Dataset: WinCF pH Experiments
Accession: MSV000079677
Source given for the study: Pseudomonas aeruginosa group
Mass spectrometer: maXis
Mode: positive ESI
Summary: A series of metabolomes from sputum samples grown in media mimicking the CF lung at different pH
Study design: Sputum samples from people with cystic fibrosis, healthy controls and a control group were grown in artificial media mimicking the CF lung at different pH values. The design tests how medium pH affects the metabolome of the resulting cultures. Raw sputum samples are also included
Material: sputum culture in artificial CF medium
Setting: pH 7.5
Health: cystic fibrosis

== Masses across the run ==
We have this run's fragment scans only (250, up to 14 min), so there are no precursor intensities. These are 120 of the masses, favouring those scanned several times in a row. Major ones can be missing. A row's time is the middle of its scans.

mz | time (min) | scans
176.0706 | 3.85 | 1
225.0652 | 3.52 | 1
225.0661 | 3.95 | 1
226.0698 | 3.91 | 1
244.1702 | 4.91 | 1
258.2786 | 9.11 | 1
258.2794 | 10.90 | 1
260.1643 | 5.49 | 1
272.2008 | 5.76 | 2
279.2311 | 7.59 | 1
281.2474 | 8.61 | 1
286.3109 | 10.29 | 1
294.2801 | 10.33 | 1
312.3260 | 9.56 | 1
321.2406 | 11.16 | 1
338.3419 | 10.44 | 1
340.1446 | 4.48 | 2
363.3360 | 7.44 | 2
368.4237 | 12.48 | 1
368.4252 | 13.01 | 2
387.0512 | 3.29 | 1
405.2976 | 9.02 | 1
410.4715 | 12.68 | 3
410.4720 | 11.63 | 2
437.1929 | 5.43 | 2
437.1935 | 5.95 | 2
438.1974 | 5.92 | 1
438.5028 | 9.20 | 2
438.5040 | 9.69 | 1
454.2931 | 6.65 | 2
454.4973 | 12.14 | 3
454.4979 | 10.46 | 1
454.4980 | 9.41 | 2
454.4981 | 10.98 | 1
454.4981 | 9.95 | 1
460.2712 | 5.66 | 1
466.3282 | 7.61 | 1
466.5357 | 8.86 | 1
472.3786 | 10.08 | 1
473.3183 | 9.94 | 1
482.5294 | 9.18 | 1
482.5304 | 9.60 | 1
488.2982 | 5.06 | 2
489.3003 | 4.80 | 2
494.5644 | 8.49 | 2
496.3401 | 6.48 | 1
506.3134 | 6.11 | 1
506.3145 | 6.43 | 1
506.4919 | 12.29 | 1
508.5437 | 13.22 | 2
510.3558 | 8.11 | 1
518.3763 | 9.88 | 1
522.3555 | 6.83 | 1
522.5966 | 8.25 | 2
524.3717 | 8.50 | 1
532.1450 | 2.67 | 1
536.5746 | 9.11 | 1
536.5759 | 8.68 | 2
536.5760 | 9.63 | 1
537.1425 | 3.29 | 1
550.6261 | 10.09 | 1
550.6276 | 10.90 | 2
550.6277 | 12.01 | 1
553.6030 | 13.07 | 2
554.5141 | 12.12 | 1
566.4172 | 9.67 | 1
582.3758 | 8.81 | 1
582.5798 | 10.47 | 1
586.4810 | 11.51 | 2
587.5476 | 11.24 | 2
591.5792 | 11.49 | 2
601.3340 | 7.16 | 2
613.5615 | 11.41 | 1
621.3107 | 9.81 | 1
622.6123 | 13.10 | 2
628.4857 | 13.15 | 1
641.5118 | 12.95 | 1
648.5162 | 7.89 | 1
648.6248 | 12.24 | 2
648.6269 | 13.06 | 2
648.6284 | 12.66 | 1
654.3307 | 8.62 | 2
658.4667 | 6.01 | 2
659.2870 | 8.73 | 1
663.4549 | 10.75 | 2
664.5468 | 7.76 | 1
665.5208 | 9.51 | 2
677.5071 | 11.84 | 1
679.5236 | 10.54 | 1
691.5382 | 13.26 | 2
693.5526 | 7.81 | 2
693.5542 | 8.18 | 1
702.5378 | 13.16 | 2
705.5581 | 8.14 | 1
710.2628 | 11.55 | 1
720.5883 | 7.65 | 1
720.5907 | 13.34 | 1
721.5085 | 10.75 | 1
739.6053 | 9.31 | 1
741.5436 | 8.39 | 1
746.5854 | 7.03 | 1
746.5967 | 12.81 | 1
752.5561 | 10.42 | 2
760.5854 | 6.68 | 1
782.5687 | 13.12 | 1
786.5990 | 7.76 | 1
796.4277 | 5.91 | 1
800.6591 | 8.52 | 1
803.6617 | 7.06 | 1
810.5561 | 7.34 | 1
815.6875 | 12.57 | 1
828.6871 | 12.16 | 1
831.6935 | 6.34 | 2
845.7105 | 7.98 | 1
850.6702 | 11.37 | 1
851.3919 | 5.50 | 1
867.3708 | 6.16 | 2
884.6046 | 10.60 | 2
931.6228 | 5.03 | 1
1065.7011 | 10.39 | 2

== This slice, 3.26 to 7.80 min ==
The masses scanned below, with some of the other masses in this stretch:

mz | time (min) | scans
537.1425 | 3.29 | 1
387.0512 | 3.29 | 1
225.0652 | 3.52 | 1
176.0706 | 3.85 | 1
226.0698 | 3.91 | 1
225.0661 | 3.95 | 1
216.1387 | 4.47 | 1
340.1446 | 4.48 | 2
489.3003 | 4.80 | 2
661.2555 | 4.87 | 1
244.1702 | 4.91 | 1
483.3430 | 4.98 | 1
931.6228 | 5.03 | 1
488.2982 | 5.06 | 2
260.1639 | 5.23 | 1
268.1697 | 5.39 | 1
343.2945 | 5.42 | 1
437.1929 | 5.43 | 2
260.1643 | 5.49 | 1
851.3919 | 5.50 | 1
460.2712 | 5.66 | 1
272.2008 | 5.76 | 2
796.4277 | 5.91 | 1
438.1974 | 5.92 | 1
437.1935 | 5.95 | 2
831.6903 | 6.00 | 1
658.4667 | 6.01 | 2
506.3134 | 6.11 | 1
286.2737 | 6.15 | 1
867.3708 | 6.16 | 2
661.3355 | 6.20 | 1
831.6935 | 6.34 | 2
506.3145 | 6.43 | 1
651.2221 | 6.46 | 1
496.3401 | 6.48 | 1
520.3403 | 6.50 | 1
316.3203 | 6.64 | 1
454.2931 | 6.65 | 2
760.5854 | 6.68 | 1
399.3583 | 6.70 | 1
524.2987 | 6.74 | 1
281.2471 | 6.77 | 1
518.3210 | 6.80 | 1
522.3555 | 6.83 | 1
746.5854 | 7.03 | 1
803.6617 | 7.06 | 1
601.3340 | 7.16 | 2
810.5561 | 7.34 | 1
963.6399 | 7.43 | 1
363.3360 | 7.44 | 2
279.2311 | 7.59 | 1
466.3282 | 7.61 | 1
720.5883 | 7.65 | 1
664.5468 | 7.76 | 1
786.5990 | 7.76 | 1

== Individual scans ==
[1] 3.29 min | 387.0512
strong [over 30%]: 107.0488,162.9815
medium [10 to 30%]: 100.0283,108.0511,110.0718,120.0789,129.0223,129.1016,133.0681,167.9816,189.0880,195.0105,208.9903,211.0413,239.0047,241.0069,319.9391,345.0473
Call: No formula scored well. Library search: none.

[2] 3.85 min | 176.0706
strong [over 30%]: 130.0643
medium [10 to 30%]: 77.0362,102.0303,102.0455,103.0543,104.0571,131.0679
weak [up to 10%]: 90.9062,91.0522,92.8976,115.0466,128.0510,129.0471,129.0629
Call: Tentative composition C10H10NO2+. This spectrum alone may not be enough to confirm it. Estimated probability 0.66.
Ranked candidates for C10H9NO2 [M+H]+: 0.44 Indole-3-acetic acid, O=C(O)Cc1c[nH]c2ccccc12 | 0.56 other
Fragment ions: 102.0455 = C8H6+• | 103.0543 = C8H7+ (loss of C2H3NO2) | 130.0643 = C9H8N+ (loss of CH2O2)

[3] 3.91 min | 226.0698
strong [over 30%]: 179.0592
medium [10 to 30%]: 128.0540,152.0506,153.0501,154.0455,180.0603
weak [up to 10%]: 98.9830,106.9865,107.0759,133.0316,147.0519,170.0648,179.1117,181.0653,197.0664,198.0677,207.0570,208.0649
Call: Tentative composition C13H9N2O2+. The selected precursor is its M+1 isotope peak. Estimated probability 0.55.

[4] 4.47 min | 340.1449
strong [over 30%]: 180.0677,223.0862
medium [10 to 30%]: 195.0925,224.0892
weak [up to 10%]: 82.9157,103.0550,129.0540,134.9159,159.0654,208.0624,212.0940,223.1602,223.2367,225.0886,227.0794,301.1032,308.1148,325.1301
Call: Tentative composition C22H18N3O+. Estimated probability 0.58.
Fragment ions: 103.0550 = C8H7+ | 180.0677 = C12H8N2+• | 195.0925 = C13H11N2+ | 223.0862 = C14H11N2O+

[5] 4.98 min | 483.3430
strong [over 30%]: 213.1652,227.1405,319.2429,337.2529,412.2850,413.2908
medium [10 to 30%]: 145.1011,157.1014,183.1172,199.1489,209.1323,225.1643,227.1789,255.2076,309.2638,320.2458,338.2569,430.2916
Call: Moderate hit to glycocholic acid, CC(CCC(=O)NCC(=O)O)C1CCC2C3C(O)CC4CC(O)CCC4(C)C3CC(O)C12C; C26H43NO6 as [M+NH4]+. The formula is firmer than the structure.
Fragment ions: 145.1011 = C11H13+ | 157.1014 = C12H13+ | 199.1489 = C15H19+ | 209.1323 = C16H17+ | 225.1643 = C17H21+ | 227.1789 = C17H23+ | 319.2429 = C24H31+ | 337.2529 = C24H33O+ | 412.2850 = C26H38NO3+

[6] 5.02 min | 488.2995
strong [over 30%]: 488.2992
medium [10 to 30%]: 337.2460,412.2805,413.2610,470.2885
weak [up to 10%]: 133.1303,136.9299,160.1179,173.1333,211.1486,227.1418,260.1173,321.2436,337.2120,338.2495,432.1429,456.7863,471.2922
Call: Elutes with scan 5, and together they fit one molecule, C26H43NO6, as [M+NH4]+ there and [M+Na]+ here. That would make the ion C26H43NNaO6+.

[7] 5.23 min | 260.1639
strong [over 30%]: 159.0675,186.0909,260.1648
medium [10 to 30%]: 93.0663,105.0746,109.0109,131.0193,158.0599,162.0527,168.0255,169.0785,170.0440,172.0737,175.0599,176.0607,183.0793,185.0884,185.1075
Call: Ion C16H22NO2+, likely [M+H]+ of C16H21NO2; structure open. Some main peaks are unassigned, so the spectrum may be mixed.

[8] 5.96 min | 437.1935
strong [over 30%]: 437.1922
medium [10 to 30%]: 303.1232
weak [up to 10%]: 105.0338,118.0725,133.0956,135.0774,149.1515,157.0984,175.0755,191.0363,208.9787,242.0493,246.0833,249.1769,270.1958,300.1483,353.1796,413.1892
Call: Tentative composition C24H30NaO6+. This scan alone may not settle the call.

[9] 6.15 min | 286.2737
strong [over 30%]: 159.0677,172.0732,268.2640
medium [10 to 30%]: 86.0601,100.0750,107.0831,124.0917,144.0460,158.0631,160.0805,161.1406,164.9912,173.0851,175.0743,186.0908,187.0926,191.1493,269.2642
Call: Tentative composition C17H36NO2+. Some main peaks are unassigned, so the spectrum may be mixed.

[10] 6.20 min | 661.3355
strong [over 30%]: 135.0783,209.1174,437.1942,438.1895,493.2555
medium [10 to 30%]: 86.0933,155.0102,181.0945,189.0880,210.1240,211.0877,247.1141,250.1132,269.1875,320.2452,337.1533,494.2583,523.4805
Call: Tentative composition C39H49O9+. This scan alone may not settle the call.

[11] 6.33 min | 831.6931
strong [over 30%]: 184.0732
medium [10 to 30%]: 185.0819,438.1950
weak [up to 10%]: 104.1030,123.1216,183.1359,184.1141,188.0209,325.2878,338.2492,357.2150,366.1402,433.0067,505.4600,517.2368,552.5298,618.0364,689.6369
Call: Tentative composition C47H96N2O7P+. Estimated probability 0.75.
Fragment ions: 184.0732 = C5H15NO4P+ | 325.2878 = C24H37+ | 338.2492 = C23H32NO+

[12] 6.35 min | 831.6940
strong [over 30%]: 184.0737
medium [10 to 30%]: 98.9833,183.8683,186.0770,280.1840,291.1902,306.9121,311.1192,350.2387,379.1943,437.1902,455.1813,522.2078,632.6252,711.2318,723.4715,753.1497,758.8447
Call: Tentatively the lipid SM 42:0;O4 (C47H97N2O8P, [M+H-H2O]+).

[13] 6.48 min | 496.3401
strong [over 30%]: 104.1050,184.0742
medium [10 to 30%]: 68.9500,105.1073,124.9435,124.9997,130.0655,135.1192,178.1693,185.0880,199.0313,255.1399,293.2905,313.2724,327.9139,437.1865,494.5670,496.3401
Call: The ion is C24H51NO7P+. Some main peaks are unassigned, so the spectrum may be mixed.

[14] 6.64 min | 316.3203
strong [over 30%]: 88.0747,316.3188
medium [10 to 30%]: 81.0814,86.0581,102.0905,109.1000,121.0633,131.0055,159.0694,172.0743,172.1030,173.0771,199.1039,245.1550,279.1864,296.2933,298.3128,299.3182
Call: Tentative composition C19H42NO2+.

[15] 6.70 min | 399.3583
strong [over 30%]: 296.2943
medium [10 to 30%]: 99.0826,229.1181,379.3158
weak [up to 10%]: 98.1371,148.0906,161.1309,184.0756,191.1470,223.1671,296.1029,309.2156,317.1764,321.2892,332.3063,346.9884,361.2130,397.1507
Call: Ion C23H47N2O3+, likely [M+H]+ of C23H46N2O3; structure open. Estimated probability 0.86.
Ranked candidates for C23H46N2O3 [M+H]+: 0.49 pendecamaine, CCCCCCCCCCCCCCCC(=O)NCCC[N+](C)(C)CC(=O)[O-] | 0.51 other
Fragment ions: 296.2943 = C19H38NO+ | 321.2892 = C20H37N2O+

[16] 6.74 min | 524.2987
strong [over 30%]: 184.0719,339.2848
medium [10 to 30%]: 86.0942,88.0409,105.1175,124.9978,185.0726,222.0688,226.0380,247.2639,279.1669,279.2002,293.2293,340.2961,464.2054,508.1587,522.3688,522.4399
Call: Tentative composition C24H47NO9P+.

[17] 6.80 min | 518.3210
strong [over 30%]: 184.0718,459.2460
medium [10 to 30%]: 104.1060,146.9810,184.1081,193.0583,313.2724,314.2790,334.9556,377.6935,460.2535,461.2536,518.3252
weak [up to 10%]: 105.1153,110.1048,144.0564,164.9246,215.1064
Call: Probably LPC 16:0, C24H50NO7P, as [M+Na]+. Estimated probability 0.75.
Fragment ions: 104.1060 = C5H14NO+ | 146.9810 = C2H5NaO4P+ | 215.1064 = C14H15O2+ | 313.2724 = C19H37O3+ | 459.2460 = C21H41NaO7P+ (loss of C3H9N) | 518.3252 = C24H50NNaO7P+ (precursor)

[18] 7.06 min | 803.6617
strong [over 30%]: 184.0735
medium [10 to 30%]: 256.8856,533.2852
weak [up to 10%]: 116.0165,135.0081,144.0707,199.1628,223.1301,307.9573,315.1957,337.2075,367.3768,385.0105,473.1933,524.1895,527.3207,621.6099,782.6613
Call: Tentative composition C45H92N2O7P+.
Fragment ions: 184.0735 = C5H15NO4P+ | 315.1957 = C20H27O3+

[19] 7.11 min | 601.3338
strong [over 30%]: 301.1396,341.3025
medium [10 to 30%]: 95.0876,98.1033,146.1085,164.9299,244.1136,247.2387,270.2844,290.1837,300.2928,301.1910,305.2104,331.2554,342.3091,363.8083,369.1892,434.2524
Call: Tentatively the lipid LPI 18:0 (C27H53O12P, [M+H]+).

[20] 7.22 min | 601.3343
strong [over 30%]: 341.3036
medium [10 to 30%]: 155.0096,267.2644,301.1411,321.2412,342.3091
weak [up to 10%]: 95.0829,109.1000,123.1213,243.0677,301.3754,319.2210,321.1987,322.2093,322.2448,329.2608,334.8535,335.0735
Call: Probably LPI 18:0, C27H53O12P, as [M+H]+. Estimated probability 0.75.
Fragment ions: 109.1000 = C8H13+ | 155.0096 = C3H8O5P+ | 321.2412 = C20H33O3+ | 335.0735 = C9H20O11P+ | 341.3036 = C21H41O3+

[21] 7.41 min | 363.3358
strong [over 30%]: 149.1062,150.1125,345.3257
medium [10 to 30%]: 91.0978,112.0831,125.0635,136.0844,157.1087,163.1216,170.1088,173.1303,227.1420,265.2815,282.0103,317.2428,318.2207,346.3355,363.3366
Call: Precursor loses H2O to 345.3257. Fragments with one fitting formula: 150.1125 C6H16NO3+. No formula scored well. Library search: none.

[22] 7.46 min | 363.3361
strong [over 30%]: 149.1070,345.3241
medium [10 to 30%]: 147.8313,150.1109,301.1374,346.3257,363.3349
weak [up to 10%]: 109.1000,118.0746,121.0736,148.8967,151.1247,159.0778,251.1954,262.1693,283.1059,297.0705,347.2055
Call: Tentative composition C23H43N2O+. Estimated probability 0.58.
Fragment ions: 109.1000 = C8H13+ | 149.1070 = C9H13N2+ | 345.3241 = C23H41N2+ (loss of H2O) | 363.3349 = C23H43N2O+ (precursor)

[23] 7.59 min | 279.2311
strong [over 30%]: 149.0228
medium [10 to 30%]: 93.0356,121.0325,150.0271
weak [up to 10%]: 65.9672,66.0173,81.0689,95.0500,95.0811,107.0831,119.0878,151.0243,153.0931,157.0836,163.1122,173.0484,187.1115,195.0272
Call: Tentative composition C18H31O2+. This scan alone may not settle the call. Some main peaks are unassigned, so the spectrum may be mixed.

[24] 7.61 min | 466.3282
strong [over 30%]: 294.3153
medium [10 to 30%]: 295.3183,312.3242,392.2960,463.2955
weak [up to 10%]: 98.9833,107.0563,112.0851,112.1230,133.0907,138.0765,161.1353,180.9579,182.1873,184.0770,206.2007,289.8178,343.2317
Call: Tentatively the lipid LPE O-18:1 (C23H48NO6P, [M+H]+). This scan alone may not settle the call. Estimated probability 0.69.
Fragment ions: 98.9833 = H4O4P+ | 294.3153 = C20H40N+ | 312.3242 = C20H42NO+

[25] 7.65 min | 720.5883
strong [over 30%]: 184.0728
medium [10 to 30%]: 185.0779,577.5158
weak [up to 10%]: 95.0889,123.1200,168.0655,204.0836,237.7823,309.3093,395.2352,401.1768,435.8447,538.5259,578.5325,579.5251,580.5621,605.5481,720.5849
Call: Probably PC O-32:0, C40H82NO7P, as [M+H]+. Estimated probability 0.75.
Fragment ions: 168.0655 = C8H10NO3+ | 184.0728 = C5H15NO4P+ | 577.5158 = C37H69O4+ | 580.5621 = C37H74NO3+ | 605.5481 = C39H73O4+ | 720.5849 = C40H83NO7P+ (precursor)

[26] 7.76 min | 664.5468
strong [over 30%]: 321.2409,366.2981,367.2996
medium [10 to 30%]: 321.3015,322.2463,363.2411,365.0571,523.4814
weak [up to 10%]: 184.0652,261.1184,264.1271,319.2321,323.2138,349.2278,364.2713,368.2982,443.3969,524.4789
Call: Tentative composition C40H74NO6+. This scan alone may not settle the call. Estimated probability 0.72.
Fragment ions: 321.2409 = C20H33O3+ | 363.2411 = C21H33NO4+• | 364.2713 = C18H38NO6+ | 366.2981 = C22H40NO3+

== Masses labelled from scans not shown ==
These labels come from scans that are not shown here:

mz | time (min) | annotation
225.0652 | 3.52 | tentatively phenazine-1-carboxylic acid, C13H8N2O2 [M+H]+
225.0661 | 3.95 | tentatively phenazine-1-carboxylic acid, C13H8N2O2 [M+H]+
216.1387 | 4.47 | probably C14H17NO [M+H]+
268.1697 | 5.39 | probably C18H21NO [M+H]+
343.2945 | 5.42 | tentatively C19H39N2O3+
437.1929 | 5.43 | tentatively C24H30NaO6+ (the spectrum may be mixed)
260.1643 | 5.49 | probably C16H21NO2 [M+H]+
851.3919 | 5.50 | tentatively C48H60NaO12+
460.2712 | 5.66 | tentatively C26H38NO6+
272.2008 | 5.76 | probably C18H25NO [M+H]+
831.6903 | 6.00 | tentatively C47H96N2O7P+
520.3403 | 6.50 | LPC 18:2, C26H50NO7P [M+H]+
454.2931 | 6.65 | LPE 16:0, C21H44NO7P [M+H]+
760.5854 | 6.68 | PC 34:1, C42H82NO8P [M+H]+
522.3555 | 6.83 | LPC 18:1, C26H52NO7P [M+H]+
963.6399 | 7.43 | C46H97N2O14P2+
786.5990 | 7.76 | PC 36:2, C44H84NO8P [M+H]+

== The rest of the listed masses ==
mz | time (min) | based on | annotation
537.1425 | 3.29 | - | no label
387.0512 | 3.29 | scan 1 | no label
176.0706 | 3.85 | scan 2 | tentatively C10H10NO2+
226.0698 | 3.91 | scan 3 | perhaps an isotope peak of C13H9N2O2+
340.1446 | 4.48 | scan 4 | tentatively C22H18N3O+
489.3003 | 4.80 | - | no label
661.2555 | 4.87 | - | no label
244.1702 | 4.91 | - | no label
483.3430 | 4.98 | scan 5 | tentatively glycocholic acid or an isomer, C26H43NO6 [M+NH4]+
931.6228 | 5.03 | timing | probably [2M+H]+ of the molecule that gives 483.3430 (tentatively glycocholic acid or an isomer)
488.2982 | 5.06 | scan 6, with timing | probably [M+Na]+ of the molecule that gives 483.3430 (tentatively glycocholic acid or an isomer)
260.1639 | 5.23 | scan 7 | probably C16H21NO2 [M+H]+ (the spectrum may be mixed)
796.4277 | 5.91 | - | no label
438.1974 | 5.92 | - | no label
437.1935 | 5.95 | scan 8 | tentatively C24H30NaO6+
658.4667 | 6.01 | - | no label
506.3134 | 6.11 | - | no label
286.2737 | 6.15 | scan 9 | tentatively C17H36NO2+ (the spectrum may be mixed)
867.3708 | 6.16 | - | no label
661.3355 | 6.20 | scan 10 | tentatively C39H49O9+
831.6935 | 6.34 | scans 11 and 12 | tentatively SM 42:0;O4, C47H97N2O8P [M+H-H2O]+
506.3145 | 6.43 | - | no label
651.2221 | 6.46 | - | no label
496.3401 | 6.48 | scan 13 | probably C24H51NO7P+ (the spectrum may be mixed)
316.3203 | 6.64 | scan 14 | tentatively C19H42NO2+
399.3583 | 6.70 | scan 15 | probably C23H46N2O3 [M+H]+
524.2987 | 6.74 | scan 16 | tentatively C24H47NO9P+
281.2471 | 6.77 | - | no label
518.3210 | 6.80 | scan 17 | likely LPC 16:0, C24H50NO7P [M+Na]+
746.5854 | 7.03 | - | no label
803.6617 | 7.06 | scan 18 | tentatively C45H92N2O7P+
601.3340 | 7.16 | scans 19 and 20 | likely LPI 18:0, C27H53O12P [M+H]+
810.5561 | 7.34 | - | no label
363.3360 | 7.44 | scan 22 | tentatively C23H43N2O+
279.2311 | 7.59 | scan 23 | tentatively C18H31O2+ (the spectrum may be mixed)
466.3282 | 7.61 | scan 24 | tentatively LPE O-18:1, C23H48NO6P [M+H]+
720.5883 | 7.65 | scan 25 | likely PC O-32:0, C40H82NO7P [M+H]+
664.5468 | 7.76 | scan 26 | tentatively C40H74NO6+

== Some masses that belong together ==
- At 4.98 min, 3 masses probably come from one molecule, tentatively glycocholic acid or an isomer (C26H43NO6): 483.3430 [M+NH4]+, 488.2982 [M+Na]+ and 931.6228 [2M+H]+.